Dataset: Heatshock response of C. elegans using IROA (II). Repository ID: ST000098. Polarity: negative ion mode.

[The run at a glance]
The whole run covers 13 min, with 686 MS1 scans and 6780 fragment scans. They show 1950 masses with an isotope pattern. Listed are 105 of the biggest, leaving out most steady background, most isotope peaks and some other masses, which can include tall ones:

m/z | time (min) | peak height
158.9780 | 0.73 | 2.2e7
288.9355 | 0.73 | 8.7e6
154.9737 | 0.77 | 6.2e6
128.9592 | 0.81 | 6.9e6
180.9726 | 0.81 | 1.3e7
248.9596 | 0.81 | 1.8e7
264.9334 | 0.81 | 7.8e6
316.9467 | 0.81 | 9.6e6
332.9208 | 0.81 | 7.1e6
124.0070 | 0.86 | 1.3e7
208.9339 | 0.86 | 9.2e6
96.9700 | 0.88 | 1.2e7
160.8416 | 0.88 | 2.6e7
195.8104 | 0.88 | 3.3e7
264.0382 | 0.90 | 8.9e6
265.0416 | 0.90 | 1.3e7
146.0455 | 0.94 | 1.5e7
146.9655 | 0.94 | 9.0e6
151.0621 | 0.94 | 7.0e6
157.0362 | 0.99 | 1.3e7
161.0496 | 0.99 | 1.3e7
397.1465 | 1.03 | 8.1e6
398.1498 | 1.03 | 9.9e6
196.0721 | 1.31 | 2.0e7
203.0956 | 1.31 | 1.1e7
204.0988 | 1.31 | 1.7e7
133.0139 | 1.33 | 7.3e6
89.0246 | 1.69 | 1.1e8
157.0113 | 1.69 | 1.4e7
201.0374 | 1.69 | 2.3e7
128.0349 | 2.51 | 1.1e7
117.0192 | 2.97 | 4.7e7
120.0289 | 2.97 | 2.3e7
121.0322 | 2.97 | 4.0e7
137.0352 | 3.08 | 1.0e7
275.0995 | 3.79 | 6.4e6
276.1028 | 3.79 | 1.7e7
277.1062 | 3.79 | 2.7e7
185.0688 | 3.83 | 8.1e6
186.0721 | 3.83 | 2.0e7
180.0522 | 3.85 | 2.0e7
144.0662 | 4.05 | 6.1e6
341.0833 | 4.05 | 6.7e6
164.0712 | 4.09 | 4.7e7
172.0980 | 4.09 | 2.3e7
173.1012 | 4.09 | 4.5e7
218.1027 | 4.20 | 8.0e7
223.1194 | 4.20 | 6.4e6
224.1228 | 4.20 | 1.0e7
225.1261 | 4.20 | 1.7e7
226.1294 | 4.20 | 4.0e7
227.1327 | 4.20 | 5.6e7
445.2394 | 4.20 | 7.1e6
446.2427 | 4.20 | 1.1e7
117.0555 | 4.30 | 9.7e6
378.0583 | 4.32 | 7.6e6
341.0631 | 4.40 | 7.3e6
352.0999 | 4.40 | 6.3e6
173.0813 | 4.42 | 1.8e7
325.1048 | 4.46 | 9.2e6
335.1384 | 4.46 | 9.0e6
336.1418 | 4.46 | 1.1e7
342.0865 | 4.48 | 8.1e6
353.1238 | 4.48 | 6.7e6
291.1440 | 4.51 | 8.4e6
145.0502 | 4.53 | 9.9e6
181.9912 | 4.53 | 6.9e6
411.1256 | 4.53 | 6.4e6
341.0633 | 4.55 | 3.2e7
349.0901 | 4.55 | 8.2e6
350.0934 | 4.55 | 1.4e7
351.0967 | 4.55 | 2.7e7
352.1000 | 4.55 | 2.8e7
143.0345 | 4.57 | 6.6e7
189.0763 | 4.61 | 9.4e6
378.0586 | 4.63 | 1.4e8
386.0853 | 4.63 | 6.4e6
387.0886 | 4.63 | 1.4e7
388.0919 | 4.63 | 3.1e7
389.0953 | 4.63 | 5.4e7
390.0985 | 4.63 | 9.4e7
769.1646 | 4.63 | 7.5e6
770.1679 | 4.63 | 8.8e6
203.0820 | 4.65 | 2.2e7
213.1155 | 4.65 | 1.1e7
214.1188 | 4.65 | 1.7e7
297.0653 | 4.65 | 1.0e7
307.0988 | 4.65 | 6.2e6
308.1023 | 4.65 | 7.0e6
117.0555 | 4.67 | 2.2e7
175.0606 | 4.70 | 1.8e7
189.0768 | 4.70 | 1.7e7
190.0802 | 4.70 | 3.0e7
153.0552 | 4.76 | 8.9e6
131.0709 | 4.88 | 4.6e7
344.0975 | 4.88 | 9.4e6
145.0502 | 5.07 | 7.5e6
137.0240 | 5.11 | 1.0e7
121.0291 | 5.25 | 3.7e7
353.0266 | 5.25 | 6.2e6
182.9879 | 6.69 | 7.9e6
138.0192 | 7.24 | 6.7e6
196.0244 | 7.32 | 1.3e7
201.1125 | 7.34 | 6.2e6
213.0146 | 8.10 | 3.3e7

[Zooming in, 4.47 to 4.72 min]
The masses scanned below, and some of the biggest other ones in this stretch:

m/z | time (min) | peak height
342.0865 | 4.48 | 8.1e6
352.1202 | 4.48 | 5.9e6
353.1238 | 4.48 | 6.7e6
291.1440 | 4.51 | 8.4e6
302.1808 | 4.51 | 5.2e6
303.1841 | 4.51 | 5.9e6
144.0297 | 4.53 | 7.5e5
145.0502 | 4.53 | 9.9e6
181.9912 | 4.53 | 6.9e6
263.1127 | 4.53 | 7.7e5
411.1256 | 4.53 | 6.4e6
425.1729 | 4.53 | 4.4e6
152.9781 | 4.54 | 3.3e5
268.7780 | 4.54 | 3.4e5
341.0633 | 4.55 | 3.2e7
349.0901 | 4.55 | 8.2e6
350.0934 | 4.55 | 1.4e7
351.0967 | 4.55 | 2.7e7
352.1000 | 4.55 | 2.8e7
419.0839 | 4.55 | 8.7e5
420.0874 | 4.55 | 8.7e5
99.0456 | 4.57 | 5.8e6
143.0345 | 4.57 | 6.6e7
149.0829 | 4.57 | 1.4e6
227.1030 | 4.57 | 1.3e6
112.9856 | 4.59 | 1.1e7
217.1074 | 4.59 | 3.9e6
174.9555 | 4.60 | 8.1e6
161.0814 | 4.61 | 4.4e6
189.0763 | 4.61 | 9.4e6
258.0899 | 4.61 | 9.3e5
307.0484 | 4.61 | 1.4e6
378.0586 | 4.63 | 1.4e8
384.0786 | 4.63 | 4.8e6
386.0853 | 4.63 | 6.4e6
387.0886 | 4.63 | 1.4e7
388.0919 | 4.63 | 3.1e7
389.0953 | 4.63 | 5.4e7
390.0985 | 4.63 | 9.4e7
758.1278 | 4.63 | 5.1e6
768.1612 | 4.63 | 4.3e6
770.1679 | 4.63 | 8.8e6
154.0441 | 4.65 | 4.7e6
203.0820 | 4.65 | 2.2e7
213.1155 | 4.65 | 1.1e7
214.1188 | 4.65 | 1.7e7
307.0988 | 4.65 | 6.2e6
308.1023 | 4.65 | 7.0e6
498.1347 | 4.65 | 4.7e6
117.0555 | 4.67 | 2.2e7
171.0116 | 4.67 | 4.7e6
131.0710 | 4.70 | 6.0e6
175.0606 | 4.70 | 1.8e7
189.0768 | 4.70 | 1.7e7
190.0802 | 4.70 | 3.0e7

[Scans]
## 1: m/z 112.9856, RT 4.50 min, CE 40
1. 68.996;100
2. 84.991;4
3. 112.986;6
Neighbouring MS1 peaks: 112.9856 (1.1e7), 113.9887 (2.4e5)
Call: [M-H]- of C2HF3O2; a weak lead is Trifluoroacetic acid, O=C(O)C(F)(F)F or something close to it.
Possible structures for C2HF3O2 [M-H]- (probability):
  Trifluoroacetic acid, O=C(O)C(F)(F)F, p=0.48
  not listed, p=0.52

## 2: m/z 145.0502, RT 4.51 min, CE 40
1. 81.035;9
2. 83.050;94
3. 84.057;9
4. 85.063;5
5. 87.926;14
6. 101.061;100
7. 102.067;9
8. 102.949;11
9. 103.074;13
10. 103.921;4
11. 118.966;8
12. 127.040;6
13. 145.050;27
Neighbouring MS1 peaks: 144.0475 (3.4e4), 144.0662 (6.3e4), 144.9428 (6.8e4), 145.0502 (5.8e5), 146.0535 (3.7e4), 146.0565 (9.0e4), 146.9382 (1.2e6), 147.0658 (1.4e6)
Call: Composition C6H9O4-; not identified further. Likely class: Fatty Acyls.

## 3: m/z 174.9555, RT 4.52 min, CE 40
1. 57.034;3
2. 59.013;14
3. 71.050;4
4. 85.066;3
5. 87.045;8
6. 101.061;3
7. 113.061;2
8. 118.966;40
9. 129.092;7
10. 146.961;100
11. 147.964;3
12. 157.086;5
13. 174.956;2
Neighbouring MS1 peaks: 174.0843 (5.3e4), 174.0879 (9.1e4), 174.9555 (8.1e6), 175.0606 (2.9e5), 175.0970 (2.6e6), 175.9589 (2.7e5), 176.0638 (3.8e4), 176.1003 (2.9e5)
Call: Likely inorganic or metal-containing ion.

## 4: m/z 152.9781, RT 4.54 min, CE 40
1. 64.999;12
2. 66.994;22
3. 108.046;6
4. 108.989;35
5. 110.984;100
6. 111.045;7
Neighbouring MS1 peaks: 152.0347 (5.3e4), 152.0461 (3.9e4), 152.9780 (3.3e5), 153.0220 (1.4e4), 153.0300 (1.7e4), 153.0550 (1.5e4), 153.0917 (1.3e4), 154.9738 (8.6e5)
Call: Neutral losses: CO2 to 108.989.

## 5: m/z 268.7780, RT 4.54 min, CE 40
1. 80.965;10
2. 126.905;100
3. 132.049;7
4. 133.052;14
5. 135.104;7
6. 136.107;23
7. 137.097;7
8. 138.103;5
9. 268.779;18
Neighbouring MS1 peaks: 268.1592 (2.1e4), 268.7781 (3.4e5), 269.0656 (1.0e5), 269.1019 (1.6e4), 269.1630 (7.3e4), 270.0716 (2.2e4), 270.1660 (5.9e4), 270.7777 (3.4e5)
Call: Likely inorganic or metal-containing ion.

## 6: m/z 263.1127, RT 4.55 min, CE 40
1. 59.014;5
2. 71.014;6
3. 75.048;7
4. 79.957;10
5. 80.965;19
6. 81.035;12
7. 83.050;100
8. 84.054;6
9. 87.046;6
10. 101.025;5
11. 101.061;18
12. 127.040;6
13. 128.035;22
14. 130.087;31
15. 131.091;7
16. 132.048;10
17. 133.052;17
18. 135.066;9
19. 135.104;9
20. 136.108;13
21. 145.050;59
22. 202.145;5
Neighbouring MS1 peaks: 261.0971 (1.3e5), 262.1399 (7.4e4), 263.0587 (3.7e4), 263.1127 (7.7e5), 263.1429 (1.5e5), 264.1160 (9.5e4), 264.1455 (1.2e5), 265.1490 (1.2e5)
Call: Composition C11H19O7-; not identified further.

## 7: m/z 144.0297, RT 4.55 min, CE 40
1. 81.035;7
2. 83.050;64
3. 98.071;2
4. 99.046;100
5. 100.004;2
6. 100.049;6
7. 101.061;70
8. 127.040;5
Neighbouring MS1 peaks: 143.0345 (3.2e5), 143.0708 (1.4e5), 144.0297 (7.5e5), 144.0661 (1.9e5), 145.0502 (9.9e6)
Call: Unassigned.

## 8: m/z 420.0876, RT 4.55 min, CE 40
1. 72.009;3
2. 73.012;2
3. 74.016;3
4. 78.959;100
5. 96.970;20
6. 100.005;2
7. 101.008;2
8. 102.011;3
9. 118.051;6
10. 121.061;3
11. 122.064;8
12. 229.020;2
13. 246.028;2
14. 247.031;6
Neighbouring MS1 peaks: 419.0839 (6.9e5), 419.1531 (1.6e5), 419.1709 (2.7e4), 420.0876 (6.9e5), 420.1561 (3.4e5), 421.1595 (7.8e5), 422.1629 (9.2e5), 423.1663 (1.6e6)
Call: Likely inorganic or metal-containing ion.

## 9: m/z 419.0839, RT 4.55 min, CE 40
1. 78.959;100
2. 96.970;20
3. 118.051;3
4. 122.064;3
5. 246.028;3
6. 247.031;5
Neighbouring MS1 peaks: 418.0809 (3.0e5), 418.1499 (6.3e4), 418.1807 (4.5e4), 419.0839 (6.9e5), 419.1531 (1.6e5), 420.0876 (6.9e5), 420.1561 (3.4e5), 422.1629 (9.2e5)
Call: Likely inorganic or metal-containing ion.

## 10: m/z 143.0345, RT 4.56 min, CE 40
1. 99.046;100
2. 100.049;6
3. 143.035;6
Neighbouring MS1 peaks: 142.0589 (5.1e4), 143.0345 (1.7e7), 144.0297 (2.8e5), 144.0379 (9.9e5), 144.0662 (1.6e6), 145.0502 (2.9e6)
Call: C6H7O4-; most likely C6H8O4 as [M-H]-. No structure assigned.
Possible structures for C6H8O4 [M-H]- (probability):
  Dihydromuconic acid, O=C(O)CC=CCC(=O)O, p=0.12
  2-methylideneglutaric acid, C=C(CCC(=O)O)C(=O)O, p=0.10
  dimethylmaleic acid, CC(C(=O)O)=C(C)C(=O)O, p=0.06
  3-Methylglutaconic acid, CC(=CC(=O)O)CC(=O)O, p=0.06
  not listed, p=0.66

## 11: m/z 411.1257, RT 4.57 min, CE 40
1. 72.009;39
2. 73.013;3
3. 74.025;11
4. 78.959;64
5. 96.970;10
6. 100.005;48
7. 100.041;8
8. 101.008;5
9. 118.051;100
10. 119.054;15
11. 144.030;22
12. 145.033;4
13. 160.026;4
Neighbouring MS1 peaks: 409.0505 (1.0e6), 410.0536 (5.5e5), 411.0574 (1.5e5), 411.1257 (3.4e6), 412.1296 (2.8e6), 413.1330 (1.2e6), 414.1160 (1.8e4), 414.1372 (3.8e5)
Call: Not annotated.

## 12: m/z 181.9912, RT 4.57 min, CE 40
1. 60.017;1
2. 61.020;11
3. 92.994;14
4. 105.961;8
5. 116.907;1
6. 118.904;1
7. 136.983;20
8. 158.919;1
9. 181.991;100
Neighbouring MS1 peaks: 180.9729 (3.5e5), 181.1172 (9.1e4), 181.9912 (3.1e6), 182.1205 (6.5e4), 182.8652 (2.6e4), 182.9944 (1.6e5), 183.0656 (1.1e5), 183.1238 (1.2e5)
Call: Tentative composition C7H4NO3S-.

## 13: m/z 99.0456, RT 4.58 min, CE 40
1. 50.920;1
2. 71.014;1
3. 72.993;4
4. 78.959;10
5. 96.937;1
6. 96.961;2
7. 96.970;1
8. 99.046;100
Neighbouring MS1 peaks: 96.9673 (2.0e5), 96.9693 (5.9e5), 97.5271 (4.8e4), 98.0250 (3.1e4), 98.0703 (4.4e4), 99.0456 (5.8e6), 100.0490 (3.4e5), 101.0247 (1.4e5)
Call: Comes out with scan 10, which has this ion among its fragments, so it may be a piece formed before the scan. Going by this scan only: Neutral losses: C2H4 to 71.014.

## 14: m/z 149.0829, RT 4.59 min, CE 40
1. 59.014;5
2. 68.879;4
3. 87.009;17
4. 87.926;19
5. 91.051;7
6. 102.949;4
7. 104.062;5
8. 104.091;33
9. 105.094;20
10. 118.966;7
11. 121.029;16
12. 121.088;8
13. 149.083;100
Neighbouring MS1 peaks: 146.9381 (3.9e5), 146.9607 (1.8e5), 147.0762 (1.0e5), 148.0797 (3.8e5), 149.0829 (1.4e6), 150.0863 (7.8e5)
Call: Neutral losses: CO to 121.088, CO2 to 105.094, CH3NO to 104.062.

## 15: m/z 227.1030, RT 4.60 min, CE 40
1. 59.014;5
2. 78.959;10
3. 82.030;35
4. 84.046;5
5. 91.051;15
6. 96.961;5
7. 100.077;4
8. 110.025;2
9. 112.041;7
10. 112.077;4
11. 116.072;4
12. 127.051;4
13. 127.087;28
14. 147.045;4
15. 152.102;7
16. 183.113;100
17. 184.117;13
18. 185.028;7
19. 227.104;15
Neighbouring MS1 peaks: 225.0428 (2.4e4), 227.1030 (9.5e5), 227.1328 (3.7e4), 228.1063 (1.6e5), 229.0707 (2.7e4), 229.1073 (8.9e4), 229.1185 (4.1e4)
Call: Likely Pyroglutamylvaline, CC(C)C(NC(=O)C1CCC(=O)N1)C(=O)O or a close isomer (C10H16N2O4, [M-H]-).

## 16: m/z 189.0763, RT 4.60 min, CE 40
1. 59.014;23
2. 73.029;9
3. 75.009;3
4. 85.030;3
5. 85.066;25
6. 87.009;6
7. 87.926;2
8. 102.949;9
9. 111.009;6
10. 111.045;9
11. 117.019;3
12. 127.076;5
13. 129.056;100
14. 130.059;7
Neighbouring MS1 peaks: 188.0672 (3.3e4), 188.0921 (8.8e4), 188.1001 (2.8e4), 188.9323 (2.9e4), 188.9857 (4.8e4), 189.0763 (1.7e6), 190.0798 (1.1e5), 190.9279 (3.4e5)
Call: Composition C8H13O5-; not identified further.

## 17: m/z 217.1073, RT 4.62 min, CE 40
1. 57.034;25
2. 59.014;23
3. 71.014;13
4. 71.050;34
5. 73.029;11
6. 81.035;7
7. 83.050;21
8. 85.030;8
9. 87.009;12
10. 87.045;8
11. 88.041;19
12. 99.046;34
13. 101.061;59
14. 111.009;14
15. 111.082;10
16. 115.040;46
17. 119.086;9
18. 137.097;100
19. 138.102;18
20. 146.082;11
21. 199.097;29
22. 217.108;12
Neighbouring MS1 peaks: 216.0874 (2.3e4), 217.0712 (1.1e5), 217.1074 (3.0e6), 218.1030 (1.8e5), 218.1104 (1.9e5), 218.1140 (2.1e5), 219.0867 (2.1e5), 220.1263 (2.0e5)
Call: Composition C10H17O5-; not identified further.

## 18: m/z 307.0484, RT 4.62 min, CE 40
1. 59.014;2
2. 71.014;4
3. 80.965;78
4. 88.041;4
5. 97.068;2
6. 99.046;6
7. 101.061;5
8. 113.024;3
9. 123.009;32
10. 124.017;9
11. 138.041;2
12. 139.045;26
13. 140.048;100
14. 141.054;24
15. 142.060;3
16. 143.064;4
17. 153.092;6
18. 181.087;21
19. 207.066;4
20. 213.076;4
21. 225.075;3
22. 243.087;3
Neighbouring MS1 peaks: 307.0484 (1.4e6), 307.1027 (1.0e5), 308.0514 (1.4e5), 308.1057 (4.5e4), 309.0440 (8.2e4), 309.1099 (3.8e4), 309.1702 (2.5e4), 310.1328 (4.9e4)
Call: Tentative formulas, best first: C11H15O8S-, score 0.51. Top candidate: [M-H]- of C11H16O8S.

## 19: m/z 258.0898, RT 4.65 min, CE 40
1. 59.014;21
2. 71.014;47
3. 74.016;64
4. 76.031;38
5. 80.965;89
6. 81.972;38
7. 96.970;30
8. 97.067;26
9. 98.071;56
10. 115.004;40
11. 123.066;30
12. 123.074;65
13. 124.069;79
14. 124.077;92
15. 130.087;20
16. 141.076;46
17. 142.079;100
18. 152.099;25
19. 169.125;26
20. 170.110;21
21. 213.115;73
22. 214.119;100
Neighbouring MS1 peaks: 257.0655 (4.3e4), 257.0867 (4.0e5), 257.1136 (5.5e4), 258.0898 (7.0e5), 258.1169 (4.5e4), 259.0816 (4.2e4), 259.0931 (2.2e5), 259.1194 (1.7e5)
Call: No confident match or formula.

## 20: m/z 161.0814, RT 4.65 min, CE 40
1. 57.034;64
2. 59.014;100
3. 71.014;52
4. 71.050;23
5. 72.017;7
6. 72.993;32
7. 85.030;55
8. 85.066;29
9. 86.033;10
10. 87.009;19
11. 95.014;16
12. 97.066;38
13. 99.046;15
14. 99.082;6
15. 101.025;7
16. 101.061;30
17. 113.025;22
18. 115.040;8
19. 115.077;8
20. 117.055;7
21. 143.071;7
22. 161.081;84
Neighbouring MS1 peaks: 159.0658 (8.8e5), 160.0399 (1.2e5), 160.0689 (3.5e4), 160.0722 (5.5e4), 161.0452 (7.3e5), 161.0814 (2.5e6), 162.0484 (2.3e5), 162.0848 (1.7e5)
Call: Level 3: related to the [M-H]- ion of Mevalonate, CC(O)(CCO)CC(=O)O, with +CH2 (+14.0157 Da). Formula C7H14O4, [M-H]-. The link is tentative.

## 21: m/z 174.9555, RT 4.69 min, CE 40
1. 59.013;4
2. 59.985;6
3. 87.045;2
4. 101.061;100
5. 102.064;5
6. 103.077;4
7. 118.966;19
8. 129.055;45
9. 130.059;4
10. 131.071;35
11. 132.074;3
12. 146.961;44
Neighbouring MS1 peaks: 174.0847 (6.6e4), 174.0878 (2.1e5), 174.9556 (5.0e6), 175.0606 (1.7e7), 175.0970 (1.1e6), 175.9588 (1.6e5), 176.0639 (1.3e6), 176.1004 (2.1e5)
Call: Neutral losses: CO to 146.961. The spectrum may be mixed.

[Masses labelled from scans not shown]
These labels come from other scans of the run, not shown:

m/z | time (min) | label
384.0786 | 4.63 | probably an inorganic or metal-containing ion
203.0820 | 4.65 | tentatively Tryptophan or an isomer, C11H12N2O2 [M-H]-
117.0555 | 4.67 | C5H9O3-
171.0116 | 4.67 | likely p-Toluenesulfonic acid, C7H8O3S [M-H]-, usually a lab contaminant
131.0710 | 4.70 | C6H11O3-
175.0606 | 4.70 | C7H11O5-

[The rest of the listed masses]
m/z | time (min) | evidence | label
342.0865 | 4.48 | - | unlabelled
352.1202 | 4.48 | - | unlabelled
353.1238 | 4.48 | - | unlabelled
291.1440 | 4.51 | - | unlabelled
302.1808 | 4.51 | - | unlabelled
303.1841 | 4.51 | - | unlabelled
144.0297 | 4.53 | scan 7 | unlabelled
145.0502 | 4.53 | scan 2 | C6H9O4-
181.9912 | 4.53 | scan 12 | tentatively C7H4NO3S-
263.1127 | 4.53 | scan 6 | C11H19O7-
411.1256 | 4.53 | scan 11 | unlabelled
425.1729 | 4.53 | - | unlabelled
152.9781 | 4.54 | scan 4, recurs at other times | unlabelled (perhaps background, or a peak's tail)
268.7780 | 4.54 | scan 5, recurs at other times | probably an inorganic or metal-containing ion (perhaps background, or a peak's tail)
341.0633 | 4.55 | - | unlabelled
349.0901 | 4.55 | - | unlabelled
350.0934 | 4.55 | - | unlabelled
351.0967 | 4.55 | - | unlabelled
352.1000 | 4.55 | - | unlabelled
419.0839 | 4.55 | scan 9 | probably an inorganic or metal-containing ion
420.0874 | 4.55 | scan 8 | probably an inorganic or metal-containing ion
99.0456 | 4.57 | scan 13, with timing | probably an in-source fragment of the molecule that gives 143.0345 (C6H8O4)
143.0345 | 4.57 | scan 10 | probably C6H8O4 [M-H]-
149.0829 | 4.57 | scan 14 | unlabelled
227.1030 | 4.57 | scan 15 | likely Pyroglutamylvaline or an isomer, C10H16N2O4 [M-H]-
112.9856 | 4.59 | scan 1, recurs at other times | tentatively Trifluoroacetic acid or an isomer, C2HF3O2 [M-H]-, usually a lab contaminant (perhaps background, or a peak's tail)
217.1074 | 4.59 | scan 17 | C10H17O5-
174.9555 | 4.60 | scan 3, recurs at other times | probably an inorganic or metal-containing ion (perhaps background, or a peak's tail)
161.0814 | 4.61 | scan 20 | probably C7H14O4 [M-H]-
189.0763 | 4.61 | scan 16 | C8H13O5-
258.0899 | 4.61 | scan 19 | unlabelled
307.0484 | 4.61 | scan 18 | unlabelled
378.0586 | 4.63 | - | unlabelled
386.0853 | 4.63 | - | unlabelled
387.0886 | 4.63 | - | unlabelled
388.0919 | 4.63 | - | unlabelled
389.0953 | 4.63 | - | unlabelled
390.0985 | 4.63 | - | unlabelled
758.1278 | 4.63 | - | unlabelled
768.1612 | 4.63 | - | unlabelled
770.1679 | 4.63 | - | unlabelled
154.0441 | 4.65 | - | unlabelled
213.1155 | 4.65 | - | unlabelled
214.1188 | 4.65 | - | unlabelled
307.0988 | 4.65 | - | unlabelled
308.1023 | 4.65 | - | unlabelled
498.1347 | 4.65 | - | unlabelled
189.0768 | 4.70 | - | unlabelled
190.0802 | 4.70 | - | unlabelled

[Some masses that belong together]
- At 4.57 min, 2 masses probably come from one molecule, C6H8O4: 143.0345 [M-H]- and 99.0456 fragment.